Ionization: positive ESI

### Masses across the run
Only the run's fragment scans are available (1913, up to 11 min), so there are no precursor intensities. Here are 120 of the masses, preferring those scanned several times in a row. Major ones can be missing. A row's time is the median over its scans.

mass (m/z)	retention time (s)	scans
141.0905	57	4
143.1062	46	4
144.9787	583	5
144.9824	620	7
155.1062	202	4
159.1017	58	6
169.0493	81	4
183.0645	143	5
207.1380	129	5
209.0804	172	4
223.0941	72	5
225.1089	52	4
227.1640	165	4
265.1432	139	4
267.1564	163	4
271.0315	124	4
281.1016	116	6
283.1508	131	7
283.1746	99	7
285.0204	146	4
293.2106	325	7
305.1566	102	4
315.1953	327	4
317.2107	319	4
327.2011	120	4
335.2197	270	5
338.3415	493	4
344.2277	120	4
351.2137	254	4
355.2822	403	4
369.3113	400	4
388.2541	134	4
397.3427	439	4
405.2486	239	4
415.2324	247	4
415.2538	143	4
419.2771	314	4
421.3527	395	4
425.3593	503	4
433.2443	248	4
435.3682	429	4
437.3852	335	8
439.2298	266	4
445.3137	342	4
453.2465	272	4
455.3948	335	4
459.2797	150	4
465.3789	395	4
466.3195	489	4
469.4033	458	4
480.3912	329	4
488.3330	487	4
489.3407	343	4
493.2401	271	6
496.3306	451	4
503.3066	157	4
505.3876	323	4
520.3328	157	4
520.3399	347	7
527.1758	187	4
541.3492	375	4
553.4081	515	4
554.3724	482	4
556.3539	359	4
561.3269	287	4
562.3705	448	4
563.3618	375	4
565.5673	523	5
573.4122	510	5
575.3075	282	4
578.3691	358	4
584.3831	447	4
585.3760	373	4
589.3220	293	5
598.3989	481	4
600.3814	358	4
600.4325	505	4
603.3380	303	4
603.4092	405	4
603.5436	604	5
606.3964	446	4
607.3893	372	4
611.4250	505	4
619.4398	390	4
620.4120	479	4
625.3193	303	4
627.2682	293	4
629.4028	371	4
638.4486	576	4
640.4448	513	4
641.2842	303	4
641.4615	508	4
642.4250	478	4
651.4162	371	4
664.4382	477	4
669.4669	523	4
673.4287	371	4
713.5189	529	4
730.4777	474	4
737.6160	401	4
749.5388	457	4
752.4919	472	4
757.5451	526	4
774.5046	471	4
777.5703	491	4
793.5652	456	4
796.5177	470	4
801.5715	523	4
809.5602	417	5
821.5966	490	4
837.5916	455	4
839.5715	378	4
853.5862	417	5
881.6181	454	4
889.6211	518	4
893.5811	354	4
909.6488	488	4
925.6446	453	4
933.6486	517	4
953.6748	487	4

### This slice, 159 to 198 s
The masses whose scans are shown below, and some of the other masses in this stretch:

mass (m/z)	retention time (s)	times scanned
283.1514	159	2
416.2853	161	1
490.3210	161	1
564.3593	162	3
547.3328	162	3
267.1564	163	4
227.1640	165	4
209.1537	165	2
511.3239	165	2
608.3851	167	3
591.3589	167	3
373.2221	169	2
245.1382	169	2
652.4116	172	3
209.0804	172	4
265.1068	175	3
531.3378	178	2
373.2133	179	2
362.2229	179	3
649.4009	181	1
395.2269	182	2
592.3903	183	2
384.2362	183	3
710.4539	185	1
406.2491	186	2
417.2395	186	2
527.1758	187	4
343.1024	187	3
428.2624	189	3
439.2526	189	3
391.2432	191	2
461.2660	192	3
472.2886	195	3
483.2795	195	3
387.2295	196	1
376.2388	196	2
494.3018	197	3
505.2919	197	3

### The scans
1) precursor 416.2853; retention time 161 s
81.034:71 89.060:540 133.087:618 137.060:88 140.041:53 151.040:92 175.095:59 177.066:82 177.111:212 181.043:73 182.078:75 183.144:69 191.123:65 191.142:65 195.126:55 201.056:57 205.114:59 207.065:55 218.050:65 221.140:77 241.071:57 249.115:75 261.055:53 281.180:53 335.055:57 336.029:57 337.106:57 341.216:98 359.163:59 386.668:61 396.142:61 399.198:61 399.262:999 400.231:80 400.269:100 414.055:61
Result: Best ion formula, uncertain: C18H42NO9+. This ion alone may not settle the call.

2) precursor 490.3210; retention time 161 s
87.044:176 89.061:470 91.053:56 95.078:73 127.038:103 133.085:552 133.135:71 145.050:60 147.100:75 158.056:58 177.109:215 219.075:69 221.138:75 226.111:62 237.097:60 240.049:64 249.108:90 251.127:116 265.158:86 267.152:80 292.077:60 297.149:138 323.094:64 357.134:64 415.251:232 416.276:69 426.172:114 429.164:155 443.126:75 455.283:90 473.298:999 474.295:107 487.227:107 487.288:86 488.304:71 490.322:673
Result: Ion formula C21H48NO11+; adduct and structure open. A better scan would help confirm this.

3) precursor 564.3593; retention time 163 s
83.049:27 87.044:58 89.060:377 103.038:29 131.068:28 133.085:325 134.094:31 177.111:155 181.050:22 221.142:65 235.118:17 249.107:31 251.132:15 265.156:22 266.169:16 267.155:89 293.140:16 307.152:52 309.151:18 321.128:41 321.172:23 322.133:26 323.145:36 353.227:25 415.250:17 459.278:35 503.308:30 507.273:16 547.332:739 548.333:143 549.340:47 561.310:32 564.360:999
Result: C24H50O13, seen as [M+NH4]+; assigned to dodecaethylene glycol, OCCOCCOCCOCCOCCOCCOCCOCCOCCOCCOCCOCCO. Class: Organooxygen compounds.
Peaks: 87.044 C4H7O2+ | 89.060 C4H9O2+ (piece *CCOCCO) | 133.085 C6H13O3+ (piece *CCOCCOCCO) | 459.278 C20H43O11+ (piece *OCCOCCOCCOCCOCCOCCOCCOCCOCCOCCO) | 503.308 C22H47O12+ (piece *OCCOCCOCCOCCOCCOCCOCCOCCOCCOCCOCCO) | 547.332 C24H51O13+ (NH3 lost) | 564.360 C24H54NO13+ (precursor)
Ranked candidates for C24H50O13 [M+NH4]+: 93% dodecaethylene glycol, OCCOCCOCCOCCOCCOCCOCCOCCOCCOCCOCCOCCO | 7% other

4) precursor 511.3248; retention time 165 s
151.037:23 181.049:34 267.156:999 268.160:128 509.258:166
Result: Ion formula C26H48NaO8+; adduct and structure open.
Peaks: 267.156 C13H24NaO4+

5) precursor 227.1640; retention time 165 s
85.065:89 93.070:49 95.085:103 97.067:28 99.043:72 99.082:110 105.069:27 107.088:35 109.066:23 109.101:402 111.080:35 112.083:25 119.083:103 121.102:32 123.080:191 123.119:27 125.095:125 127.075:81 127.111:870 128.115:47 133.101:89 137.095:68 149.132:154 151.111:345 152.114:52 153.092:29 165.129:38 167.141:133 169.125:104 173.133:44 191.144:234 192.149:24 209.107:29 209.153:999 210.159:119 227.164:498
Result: Ion C13H23O3+, likely [M+H]+ of C13H22O3; structure open.
Peaks: 85.065 C5H9O+ (C8H14O2 lost) | 93.070 C7H9+ (C6H14O3 lost) | 95.085 C7H11+ (C6H12O3 lost) | 109.101 C8H13+ (C5H10O3 lost) | 123.080 C8H11O+ (C5H12O2 lost) | 127.075 C7H11O2+ (C6H12O lost) | 127.111 C8H15O+ (C5H8O2 lost) | 133.101 C10H13+ | 137.095 C9H13O+ (C4H10O2 lost) | 149.132 C11H17+ (C2H6O3 lost) | 151.111 C10H15O+ (C3H8O2 lost) | 173.133 C13H17+ (3 H2O lost) | 191.144 C13H19O+ (2 H2O lost) | 209.153 C13H21O2+ (H2O lost) | 227.164 C13H23O3+ (precursor)
Ranked candidates for C13H22O3 [M+H]+: 19% 6,6-dimethyl-2,5,10-undecanetrione, CC(=O)CCCC(C)(C)C(=O)CCC(C)=O | 81% other

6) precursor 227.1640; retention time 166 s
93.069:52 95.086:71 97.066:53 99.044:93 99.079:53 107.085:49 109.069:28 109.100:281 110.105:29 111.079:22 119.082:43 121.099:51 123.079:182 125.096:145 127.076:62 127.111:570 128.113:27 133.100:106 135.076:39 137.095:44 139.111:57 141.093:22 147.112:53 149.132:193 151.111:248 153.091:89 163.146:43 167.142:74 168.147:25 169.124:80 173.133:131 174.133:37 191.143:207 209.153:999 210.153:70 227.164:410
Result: Ion C13H23O3+, likely [M+H]+ of C13H22O3; structure open.
Peaks: 93.069 C7H9+ (C6H14O3 lost) | 95.086 C7H11+ (C6H12O3 lost) | 97.066 C6H9O+ (C7H14O2 lost) | 99.044 C5H7O2+ (C8H16O lost) | 99.079 C6H11O+ (C7H12O2 lost) | 107.085 C8H11+ (C5H12O3 lost) | 109.100 C8H13+ (C5H10O3 lost) | 125.096 C8H13O+ (C5H10O2 lost) | 127.076 C7H11O2+ (C6H12O lost) | 127.111 C8H15O+ (C5H8O2 lost) | 137.095 C9H13O+ (C4H10O2 lost) | 149.132 C11H17+ (C2H6O3 lost) | 151.111 C10H15O+ (C3H8O2 lost) | 153.091 C9H13O2+ (C4H10O lost) | 167.142 C11H19O+ (C2H4O2 lost) | 191.143 C13H19O+ (2 H2O lost) | 209.153 C13H21O2+ (H2O lost) | 227.164 C13H23O3+ (precursor)
Ranked candidates for C13H22O3 [M+H]+: 19% 6,6-dimethyl-2,5,10-undecanetrione, CC(=O)CCCC(C)(C)C(=O)CCC(C)=O | 81% other

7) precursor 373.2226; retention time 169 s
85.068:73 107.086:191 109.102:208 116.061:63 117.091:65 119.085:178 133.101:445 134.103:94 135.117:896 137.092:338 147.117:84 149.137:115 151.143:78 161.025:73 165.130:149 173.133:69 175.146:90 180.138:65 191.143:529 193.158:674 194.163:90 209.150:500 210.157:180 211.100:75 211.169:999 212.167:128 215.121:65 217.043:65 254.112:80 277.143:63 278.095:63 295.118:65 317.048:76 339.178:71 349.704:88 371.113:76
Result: Ion C19H33O7+, likely [M+H]+ of C19H32O7; structure open.
Peaks: 107.086 C8H11+ | 109.102 C8H13+ | 117.091 C6H13O2+ | 119.085 C9H11+ | 133.101 C10H13+ | 135.117 C10H15+ | 147.117 C11H15+ | 173.133 C13H17+ | 191.143 C13H19O+ (C6H14O6 lost) | 193.158 C13H21O+ (C6H12O6 lost) | 211.169 C13H23O2+ (C6H10O5 lost) | 277.143 C16H21O4+

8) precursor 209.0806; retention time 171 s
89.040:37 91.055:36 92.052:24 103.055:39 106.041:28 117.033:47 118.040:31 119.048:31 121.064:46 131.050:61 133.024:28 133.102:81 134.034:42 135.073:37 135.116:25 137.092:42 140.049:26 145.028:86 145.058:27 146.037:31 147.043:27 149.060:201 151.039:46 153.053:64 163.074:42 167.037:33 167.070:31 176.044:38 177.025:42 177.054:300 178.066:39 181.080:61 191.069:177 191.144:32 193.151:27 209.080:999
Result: Ion formula C11H13O4+; adduct and structure open.
Peaks: 103.055 C8H7+ (C3H6O4 lost) | 117.033 C8H5O+ (C3H8O3 lost) | 119.048 C8H7O+ (C3H6O3 lost) | 121.064 C8H9O+ (C3H4O3 lost) | 145.028 C9H5O2+ | 149.060 C9H9O2+ (C2H4O2 lost) | 151.039 C8H7O3+ (C3H6O lost) | 167.070 C9H11O3+ (C2H2O lost) | 177.054 C10H9O3+ (CH4O lost) | 209.080 C11H13O4+ (precursor)
Ranked candidates for C11H12O4 [M+H]+: 26% Sinapaldehyde, COc1cc(C=CC=O)cc(OC)c1O | 19% Methyl ferulate, COC(=O)C=Cc1ccc(O)c(OC)c1 | 55% other

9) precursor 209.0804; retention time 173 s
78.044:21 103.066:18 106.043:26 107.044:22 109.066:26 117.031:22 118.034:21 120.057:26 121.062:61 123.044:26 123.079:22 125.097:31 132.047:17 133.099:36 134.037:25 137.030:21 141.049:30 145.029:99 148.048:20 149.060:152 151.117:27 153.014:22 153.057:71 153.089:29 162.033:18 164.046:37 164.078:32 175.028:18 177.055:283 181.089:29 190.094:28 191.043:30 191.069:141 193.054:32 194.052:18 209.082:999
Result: Ion formula C11H13O4+; adduct and structure open.
Peaks: 123.044 C7H7O2+ (C4H6O2 lost) | 125.097 C8H13O+ (C3O3 lost) | 145.029 C9H5O2+ | 149.060 C9H9O2+ (C2H4O2 lost) | 164.046 C9H8O3+• | 177.055 C10H9O3+ (CH4O lost) | 209.082 C11H13O4+ (precursor)
Ranked candidates for C11H12O4 [M+H]+: 26% Methyl ferulate, COC(=O)C=Cc1ccc(O)c(OC)c1 | 7% Sinapaldehyde, COc1cc(C=CC=O)cc(OC)c1O | 67% other

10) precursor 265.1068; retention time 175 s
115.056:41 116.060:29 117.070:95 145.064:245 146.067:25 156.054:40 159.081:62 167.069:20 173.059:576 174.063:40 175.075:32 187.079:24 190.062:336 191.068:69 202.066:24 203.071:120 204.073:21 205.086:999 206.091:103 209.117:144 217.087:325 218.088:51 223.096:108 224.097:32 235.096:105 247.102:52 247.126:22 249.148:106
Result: Ion formula C14H17O5+; adduct and structure open.
Peaks: 117.070 C9H9+ (C5H8O5 lost) | 145.064 C10H9O+ (C4H8O4 lost) | 173.059 C11H9O2+ (C3H8O3 lost) | 190.062 C11H10O3+• | 205.086 C12H13O3+ (C2H4O2 lost) | 209.117 C12H17O3+ (C2O2 lost) | 217.087 C13H13O3+ (CH4O2 lost) | 223.096 C12H15O4+ (C2H2O lost) | 235.096 C13H15O4+ (CH2O lost)

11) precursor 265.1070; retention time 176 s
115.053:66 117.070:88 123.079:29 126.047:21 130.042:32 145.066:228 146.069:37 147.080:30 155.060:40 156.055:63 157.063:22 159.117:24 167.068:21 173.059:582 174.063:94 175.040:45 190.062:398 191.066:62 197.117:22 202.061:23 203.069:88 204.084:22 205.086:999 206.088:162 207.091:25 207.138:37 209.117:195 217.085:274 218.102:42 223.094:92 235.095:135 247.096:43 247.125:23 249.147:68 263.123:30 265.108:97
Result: Ion formula C14H17O5+; adduct and structure open.
Peaks: 117.070 C9H9+ (C5H8O5 lost) | 145.066 C10H9O+ (C4H8O4 lost) | 173.059 C11H9O2+ (C3H8O3 lost) | 190.062 C11H10O3+• | 203.069 C12H11O3+ (C2H6O2 lost) | 205.086 C12H13O3+ (C2H4O2 lost) | 209.117 C12H17O3+ (C2O2 lost) | 217.085 C13H13O3+ (CH4O2 lost) | 247.096 C14H15O4+ (H2O lost) | 265.108 C14H17O5+ (precursor)

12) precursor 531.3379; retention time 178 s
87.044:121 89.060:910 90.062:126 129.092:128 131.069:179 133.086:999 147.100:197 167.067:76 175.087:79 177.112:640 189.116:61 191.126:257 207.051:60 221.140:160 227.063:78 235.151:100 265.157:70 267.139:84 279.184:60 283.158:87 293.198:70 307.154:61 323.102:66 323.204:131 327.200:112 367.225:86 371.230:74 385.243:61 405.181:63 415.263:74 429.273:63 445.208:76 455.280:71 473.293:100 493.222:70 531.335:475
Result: Ion formula C24H51O12+; adduct and structure open.
Peaks: 87.044 C4H7O2+ | 89.060 C4H9O2+ | 129.092 C7H13O2+ | 133.086 C6H13O3+ | 265.157 C19H21O+ | 327.200 C14H31O8+ | 385.243 C17H37O9+ (C7H14O3 lost) | 473.293 C21H45O11+ (C3H6O lost) | 531.335 C24H51O12+ (precursor)

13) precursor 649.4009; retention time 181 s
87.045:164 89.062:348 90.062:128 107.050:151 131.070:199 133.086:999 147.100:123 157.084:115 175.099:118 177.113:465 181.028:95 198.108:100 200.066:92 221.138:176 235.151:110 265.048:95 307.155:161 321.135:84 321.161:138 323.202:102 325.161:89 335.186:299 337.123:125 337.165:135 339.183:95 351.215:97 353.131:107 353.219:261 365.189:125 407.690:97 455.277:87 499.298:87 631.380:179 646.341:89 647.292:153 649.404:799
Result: Fragments with one fitting formula: 133.086 C6H13O3+, 107.050 C7H7O+. Often a marker: 133.086 (polyethylene glycol unit); isomers are possible.

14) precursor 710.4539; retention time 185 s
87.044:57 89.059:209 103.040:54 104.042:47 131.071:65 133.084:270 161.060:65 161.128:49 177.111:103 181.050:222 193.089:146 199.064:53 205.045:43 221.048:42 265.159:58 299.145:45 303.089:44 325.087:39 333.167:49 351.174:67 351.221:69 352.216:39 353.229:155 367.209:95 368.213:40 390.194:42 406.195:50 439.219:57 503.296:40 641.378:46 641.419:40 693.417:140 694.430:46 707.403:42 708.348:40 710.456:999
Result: Best ion formula, uncertain: C31H68NO16+. A better scan would help confirm this.

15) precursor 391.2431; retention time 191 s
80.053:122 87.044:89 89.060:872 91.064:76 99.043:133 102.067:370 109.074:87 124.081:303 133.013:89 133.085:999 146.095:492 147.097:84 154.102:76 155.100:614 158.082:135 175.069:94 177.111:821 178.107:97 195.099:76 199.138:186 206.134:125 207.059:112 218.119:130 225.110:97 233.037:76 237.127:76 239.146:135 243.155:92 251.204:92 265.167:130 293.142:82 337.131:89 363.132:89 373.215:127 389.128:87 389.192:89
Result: Fragments with one fitting formula: 89.060 C4H9O2+, 87.044 C4H7O2+. Often a marker: 89.060 (polyethylene glycol unit); isomers are possible.

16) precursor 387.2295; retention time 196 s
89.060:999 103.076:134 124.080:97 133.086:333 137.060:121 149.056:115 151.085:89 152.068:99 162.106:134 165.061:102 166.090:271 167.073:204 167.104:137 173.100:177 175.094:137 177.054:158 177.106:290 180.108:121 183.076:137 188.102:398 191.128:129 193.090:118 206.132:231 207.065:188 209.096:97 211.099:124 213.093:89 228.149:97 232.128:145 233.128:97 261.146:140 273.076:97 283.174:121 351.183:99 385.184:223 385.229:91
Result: Fragments with one fitting formula: 103.076 C5H11O2+, 89.060 C4H9O2+. Often a marker: 89.060 (polyethylene glycol unit); isomers are possible.

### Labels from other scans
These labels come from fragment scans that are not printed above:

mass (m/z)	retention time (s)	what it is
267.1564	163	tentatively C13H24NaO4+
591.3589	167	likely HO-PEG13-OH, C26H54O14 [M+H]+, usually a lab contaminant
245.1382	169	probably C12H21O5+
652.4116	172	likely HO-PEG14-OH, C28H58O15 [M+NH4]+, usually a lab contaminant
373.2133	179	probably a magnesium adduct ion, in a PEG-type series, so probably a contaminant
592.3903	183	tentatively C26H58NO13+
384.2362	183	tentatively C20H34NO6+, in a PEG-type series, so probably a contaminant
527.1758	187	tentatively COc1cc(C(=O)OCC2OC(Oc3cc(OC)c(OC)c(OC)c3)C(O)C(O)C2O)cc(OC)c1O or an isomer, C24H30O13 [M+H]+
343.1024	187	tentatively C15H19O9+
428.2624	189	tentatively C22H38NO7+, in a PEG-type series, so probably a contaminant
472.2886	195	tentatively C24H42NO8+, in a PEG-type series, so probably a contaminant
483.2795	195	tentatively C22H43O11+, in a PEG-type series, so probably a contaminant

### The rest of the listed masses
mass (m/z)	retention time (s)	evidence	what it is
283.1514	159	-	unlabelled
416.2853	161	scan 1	tentatively C18H42NO9+
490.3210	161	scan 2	probably C21H48NO11+, in a PEG-type series, so probably a contaminant
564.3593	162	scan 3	dodecaethylene glycol, C24H50O13 [M+NH4]+, usually a lab contaminant
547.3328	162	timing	probably [M+H]+ of the molecule that gives 564.3593 (dodecaethylene glycol), usually a lab contaminant
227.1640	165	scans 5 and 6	probably C13H22O3 [M+H]+
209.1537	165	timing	probably [M+H-H2O]+ of the molecule that gives 227.1640 (C13H22O3)
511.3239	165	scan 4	C26H48NaO8+
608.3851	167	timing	probably [M+NH4]+ of the molecule that gives 591.3589 (likely HO-PEG13-OH), usually a lab contaminant
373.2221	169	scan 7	probably C19H32O7 [M+H]+
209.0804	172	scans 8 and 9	C11H13O4+
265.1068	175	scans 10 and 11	C14H17O5+
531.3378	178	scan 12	C24H51O12+
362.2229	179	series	likely a PEG-type polymer or detergent, one of a series 44.026 Da apart in neutral mass
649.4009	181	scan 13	unlabelled
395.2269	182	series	likely a PEG-type polymer or detergent, one of a series 44.026 Da apart in neutral mass
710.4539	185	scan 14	tentatively C31H68NO16+
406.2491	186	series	likely a PEG-type polymer or detergent, one of a series 44.026 Da apart in neutral mass
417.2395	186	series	likely a PEG-type polymer or detergent, one of a series 44.026 Da apart in neutral mass
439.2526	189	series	likely a PEG-type polymer or detergent, one of a series 44.026 Da apart in neutral mass
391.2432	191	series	likely a PEG-type polymer or detergent, one of a series 44.026 Da apart in neutral mass
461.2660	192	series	likely a PEG-type polymer or detergent, one of a series 44.026 Da apart in neutral mass
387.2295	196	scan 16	unlabelled
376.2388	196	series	likely a PEG-type polymer or detergent, one of a series 44.026 Da apart in neutral mass
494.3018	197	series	likely a PEG-type polymer or detergent, one of a series 44.026 Da apart in neutral mass
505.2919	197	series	likely a PEG-type polymer or detergent, one of a series 44.026 Da apart in neutral mass

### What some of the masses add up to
- At 162 s, 2 masses probably come from one molecule, dodecaethylene glycol (C24H50O13), usually a lab contaminant: 564.3593 [M+NH4]+ and 547.3328 [M+H]+.
- At 165 s, 2 masses probably come from one molecule, C13H22O3: 227.1640 [M+H]+ and 209.1537 [M+H-H2O]+.
- At 167 s, 2 masses probably come from one molecule, likely HO-PEG13-OH (C26H54O14), usually a lab contaminant: 591.3589 [M+H]+ and 608.3851 [M+NH4]+.